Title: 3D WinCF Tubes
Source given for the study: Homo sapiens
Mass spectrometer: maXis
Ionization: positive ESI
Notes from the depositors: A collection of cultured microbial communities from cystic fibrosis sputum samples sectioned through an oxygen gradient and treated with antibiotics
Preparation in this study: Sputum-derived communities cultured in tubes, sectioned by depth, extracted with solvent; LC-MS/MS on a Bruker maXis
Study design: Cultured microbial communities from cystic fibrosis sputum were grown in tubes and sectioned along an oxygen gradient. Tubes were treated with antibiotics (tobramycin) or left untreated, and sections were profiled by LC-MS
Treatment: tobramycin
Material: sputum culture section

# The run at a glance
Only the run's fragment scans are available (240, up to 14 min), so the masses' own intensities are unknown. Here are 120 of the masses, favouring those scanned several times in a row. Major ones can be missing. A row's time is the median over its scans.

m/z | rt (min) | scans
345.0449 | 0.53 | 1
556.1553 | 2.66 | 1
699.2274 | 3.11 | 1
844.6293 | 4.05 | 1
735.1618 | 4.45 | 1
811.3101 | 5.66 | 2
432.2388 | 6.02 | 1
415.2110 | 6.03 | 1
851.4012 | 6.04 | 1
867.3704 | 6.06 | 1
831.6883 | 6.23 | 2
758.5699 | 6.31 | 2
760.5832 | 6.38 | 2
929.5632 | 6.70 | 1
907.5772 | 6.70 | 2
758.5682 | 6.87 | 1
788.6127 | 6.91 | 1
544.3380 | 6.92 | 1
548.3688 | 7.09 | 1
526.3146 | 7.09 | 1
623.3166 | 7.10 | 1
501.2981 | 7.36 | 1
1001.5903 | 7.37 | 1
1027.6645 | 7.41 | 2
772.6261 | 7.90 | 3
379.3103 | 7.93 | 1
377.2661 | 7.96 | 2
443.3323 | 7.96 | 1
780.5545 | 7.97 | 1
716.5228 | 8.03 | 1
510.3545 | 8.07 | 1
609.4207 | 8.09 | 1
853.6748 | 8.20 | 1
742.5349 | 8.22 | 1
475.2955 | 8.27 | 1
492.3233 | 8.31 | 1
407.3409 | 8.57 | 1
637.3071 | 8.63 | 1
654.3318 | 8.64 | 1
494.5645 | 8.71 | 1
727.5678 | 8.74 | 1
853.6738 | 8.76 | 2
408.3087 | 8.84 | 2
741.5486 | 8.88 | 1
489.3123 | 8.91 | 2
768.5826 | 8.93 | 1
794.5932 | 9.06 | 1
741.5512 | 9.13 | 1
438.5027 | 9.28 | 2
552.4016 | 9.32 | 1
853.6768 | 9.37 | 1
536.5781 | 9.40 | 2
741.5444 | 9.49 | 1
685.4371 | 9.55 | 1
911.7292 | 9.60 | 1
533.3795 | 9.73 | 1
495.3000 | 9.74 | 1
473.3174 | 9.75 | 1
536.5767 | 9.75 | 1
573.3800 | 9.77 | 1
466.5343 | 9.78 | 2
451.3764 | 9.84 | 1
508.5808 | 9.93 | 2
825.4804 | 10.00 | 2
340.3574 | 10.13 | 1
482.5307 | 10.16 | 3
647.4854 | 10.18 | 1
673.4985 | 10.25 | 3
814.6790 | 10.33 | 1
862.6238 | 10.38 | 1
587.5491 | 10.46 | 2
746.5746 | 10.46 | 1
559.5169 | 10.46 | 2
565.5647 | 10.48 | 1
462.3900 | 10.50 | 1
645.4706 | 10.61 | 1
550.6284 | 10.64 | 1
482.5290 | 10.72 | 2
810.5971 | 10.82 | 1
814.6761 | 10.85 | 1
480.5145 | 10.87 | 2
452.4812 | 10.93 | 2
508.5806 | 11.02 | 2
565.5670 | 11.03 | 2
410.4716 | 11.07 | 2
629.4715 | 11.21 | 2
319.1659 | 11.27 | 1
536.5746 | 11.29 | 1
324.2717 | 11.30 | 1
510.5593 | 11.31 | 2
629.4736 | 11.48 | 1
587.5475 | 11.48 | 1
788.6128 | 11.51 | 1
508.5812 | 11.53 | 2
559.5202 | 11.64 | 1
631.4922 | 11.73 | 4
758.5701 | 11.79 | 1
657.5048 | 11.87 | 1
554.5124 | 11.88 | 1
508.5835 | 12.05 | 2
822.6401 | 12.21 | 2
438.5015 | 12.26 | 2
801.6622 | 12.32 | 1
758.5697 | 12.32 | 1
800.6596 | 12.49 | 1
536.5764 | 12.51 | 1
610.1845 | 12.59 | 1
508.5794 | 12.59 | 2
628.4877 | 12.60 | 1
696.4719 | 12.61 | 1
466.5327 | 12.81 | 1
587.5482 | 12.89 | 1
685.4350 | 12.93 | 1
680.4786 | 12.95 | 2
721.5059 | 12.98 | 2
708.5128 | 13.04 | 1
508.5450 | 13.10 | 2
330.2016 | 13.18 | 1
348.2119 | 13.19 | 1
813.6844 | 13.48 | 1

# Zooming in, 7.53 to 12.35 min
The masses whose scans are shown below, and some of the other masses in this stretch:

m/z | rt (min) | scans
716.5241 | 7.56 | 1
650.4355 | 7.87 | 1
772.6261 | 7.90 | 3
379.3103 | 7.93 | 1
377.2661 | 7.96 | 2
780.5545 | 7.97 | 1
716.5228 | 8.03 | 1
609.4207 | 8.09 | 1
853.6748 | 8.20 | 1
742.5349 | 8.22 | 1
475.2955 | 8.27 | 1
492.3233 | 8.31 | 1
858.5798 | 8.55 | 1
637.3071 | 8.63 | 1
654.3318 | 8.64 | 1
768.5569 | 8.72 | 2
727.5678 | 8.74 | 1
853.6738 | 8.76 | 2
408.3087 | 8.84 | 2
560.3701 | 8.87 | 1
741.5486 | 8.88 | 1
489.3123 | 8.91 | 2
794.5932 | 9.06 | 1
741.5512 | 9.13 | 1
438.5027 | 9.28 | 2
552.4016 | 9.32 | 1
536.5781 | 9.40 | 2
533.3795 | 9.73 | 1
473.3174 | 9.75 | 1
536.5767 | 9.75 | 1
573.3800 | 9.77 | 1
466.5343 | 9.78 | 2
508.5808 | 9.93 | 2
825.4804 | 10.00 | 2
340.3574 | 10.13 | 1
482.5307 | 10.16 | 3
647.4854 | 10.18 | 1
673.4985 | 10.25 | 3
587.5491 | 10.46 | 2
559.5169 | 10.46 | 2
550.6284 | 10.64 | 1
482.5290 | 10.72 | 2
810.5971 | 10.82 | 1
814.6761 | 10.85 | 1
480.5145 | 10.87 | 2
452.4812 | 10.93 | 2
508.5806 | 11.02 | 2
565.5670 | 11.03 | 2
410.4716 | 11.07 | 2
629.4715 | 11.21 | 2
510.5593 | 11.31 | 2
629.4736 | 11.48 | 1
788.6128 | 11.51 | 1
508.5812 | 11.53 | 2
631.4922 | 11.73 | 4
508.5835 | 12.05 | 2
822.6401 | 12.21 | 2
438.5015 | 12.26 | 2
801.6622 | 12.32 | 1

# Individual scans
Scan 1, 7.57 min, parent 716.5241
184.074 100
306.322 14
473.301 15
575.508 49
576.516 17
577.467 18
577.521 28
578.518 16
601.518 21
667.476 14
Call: Composition C39H75NO8P+; not identified further.

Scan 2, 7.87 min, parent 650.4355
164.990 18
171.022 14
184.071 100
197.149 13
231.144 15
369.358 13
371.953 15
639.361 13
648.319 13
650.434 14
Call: Tentative composition C33H65NO9P+. A better scan would help confirm this.

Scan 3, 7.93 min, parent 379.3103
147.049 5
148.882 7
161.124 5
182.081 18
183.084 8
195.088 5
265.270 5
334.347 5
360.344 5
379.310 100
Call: Tentative composition C24H40N2Na+. A better scan would help confirm this.

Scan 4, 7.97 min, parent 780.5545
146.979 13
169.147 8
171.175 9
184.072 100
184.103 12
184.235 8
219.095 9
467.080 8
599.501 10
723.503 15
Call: Probably PC 36:5, C44H78NO8P, as [M+H]+.
Peaks: 171.175 = C11H23O+; 599.501 = C39H67O4+

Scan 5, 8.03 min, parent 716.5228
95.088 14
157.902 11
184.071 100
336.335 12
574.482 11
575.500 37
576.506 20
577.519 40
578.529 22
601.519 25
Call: Tentative composition C39H75NO8P+. Class: Glycerophospholipids.
Peaks: 574.482 = C36H64NO4+; 575.500 = C37H67O4+; 576.506 = C33H71NO4P+; 577.519 = C37H69O4+

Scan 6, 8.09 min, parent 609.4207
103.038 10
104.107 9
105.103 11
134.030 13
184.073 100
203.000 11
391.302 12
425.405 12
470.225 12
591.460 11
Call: Tentatively the lipid PC 22:1 (C30H58NO8P, [M+NH4]+). A better scan would help confirm this.
Peaks: 103.038 = C4H7O3+; 104.107 = C5H14NO+; 105.103 = C4H13N2O+; 425.405 = C26H53N2O2+

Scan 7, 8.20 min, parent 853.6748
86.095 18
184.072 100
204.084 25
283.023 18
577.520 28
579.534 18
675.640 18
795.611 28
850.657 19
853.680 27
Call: Tentative composition C47H95N2NaO7P+. This ion alone may not settle the call.
Peaks: 86.095 = C5H12N+; 853.680 = precursor

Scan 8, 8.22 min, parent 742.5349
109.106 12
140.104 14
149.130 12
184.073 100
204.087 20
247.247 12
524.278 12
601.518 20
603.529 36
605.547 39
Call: Tentative composition C41H77NO8P+.
Peaks: 204.087 = C8H14NO5+; 601.518 = C39H69O4+; 605.547 = C39H73O4+

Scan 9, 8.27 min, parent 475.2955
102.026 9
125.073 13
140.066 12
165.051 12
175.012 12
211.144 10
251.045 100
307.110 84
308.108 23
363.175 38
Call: Tentative composition C28H44O4P+. Class: Organic phosphoric acids and derivatives.
Peaks: 211.144 = C9H24O3P+; 251.045 = C12H12O4P+; 307.110 = C16H20O4P+
Possible structures for C28H43O4P [M+H]+ (probability): CC(C)(C)CC(C)(C)c1ccc(OP(=O)(O)Oc2ccc(C(C)(C)CC(C)(C)C)cc2)cc1: 20%; bis(2,4-ditert-butylphenyl) hydrogen phosphate, CC(C)(C)c1ccc(OP(=O)(O)Oc2ccc(C(C)(C)C)cc2C(C)(C)C)c(C(C)(C)C)c1: 6%; bis(4-tert-butylphenyl) 2-ethylhexyl phosphate, CCCCC(CC)COP(=O)(Oc1ccc(C(C)(C)C)cc1)Oc1ccc(C(C)(C)C)cc1: 5%; other: 69%

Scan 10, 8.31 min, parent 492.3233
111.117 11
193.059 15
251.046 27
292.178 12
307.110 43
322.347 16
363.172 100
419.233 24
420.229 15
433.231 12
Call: Tentative composition C28H47NO4P+. This ion alone may not settle the call.
Peaks: 111.117 = C8H15+; 307.110 = C16H20O4P+; 322.347 = C22H44N+; 363.172 = C20H28O4P+; 419.233 = C24H36O4P+ (loss of C4H11N); 420.229 = C23H35NO4P+ (loss of C5H12)

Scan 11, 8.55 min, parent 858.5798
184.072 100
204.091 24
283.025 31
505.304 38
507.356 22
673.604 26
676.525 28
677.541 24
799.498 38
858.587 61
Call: Tentative composition C46H85NO11P+. A better scan would help confirm this.
Peaks: 507.356 = C30H52O4P+; 858.587 = precursor

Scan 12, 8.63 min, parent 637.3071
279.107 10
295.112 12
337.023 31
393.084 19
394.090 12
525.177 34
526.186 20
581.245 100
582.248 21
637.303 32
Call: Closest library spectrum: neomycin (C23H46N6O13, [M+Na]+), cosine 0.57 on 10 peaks; too weak to name it. Losses from the precursor: C4H8 to 581.245.

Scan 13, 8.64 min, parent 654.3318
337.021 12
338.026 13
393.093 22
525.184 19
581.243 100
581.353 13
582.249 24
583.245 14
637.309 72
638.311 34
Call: Tentative composition C33H54NO8P2+. The call may need more than this one scan.
Peaks: 581.243 = C29H43O8P2+ (loss of C4H11N); 637.309 = C33H51O8P2+ (loss of NH3)
Possible structures for C33H50O8P2 [M+NH4]+ (probability): CC(C)(C)c1ccc(OP2(=O)OCC3(CO2)COP(=O)(Oc2ccc(C(C)(C)C)cc2C(C)(C)C)OC3)c(C(C)(C)C)c1: 30%; other: 70%

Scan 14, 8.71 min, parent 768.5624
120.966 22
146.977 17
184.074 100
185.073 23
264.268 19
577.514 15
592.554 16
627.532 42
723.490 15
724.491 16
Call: Tentatively the lipid SM 37:6;O3 (C42H75N2O7P, [M+NH4]+). A better scan would help confirm this.
Peaks: 264.268 = C18H34N+

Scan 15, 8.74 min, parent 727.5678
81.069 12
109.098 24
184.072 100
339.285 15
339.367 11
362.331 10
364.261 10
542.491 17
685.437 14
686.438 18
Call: Tentatively the lipid SM 36:3;O2 (C41H79N2O6P, [M+H]+). A better scan would help confirm this.
Peaks: 81.069 = C6H9+; 339.285 = C21H39O3+; 542.491 = C36H64NO2+

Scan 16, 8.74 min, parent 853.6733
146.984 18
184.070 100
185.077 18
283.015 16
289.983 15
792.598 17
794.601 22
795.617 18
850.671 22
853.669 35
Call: Tentative composition C49H94N2O7P+. A better scan would help confirm this.

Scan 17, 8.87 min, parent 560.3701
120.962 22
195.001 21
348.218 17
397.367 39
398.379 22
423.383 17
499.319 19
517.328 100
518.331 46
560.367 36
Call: Tentatively the lipid LPE 22:0 (C27H56NO7P, [M+Na]+).
Peaks: 195.001 = C3H9NaO6P+; 397.367 = C25H49O3+; 423.383 = C25H52NaO3+; 517.328 = C25H51NaO7P+ (loss of C2H5N); 560.367 = precursor

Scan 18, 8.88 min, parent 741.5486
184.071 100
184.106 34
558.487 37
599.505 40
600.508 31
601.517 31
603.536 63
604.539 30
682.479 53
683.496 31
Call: Tentative composition C39H79N2NaO7P+. A better scan would help confirm this.
Peaks: 682.479 = C36H70NNaO7P+ (loss of C3H9N); 683.496 = C37H73NaO7P+ (loss of C2H6N2)

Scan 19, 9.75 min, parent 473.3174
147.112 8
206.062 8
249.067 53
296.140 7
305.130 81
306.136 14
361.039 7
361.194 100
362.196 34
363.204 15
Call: Likely formula C29H45O3P ([M+H]+, ion C29H46O3P+).
Peaks: 249.067 = C13H14O3P+; 305.130 = C17H22O3P+; 361.194 = C21H30O3P+; 363.204 = C21H32O3P+
Possible structures for C29H45O3P [M+H]+ (probability): CC(C)(C)c1ccc(OP(C)(=O)Oc2ccc(C(C)(C)C)cc2C(C)(C)C)c(C(C)(C)C)c1: 25%; bis(2,4-ditert-butylphenyl) methyl phosphite, COP(Oc1ccc(C(C)(C)C)cc1C(C)(C)C)Oc1ccc(C(C)(C)C)cc1C(C)(C)C: 14%; Cc1cc(C(C)(C)C)c(OP(O)Oc2ccc(C(C)(C)C)cc2C(C)(C)C)c(C(C)(C)C)c1: 11%; other: 50%

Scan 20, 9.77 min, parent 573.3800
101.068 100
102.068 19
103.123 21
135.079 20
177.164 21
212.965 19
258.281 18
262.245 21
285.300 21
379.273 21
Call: Small ions: 103.123 C5H15N2+.

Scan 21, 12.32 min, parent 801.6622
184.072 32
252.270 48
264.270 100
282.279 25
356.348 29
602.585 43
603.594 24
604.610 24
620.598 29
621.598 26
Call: Losses from the precursor: C6H12O6 to 621.598.

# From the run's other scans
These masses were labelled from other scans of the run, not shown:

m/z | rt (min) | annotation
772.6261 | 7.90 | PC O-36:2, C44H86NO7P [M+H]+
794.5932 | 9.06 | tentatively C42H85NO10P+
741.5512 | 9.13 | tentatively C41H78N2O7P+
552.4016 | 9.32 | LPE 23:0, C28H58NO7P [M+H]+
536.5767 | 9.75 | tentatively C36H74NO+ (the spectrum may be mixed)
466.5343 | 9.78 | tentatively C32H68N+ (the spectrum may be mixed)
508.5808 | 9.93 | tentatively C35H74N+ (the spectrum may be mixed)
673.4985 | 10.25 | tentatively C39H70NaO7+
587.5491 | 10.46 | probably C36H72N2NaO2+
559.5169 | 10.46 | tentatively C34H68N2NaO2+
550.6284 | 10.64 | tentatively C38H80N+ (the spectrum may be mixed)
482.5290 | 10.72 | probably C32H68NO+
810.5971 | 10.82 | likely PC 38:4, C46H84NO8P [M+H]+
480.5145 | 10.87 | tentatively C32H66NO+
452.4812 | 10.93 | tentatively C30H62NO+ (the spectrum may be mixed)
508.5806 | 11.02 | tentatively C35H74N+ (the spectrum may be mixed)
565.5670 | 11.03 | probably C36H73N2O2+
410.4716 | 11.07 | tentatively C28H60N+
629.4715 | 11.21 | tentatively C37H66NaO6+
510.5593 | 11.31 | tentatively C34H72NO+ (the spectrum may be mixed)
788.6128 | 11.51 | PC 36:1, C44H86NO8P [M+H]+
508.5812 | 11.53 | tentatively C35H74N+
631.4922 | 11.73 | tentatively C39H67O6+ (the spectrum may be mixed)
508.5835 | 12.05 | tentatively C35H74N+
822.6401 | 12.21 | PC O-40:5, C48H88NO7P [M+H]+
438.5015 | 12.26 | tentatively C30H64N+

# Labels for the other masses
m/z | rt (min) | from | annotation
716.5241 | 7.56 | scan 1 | probably C39H75NO8P+
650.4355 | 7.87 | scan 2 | tentatively C33H65NO9P+
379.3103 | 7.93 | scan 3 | tentatively C24H40N2Na+
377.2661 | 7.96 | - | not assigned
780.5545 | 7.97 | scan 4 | likely PC 36:5, C44H78NO8P [M+H]+
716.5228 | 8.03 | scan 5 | tentatively C39H75NO8P+
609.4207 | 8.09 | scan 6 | tentatively PC 22:1, C30H58NO8P [M+NH4]+
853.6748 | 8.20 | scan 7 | tentatively C47H95N2NaO7P+
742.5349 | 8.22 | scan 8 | tentatively C41H77NO8P+
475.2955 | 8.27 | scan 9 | tentatively C28H44O4P+
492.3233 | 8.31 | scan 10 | tentatively C28H47NO4P+
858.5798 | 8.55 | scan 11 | tentatively C46H85NO11P+
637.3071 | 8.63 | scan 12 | not assigned
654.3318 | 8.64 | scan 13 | tentatively C33H54NO8P2+
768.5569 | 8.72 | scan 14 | tentatively SM 37:6;O3, C42H75N2O7P [M+NH4]+
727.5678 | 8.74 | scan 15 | tentatively SM 36:3;O2, C41H79N2O6P [M+H]+
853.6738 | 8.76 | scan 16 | tentatively C49H94N2O7P+
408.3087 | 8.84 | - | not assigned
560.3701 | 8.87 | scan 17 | tentatively LPE 22:0, C27H56NO7P [M+Na]+
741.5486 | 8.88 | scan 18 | tentatively C39H79N2NaO7P+
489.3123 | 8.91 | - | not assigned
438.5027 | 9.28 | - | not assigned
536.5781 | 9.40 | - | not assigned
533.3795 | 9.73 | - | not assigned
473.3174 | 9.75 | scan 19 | probably C29H45O3P [M+H]+
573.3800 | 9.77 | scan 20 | not assigned
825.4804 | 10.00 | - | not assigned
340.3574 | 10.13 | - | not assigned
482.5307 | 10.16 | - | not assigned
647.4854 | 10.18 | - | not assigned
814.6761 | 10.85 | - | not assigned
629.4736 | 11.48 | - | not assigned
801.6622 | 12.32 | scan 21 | not assigned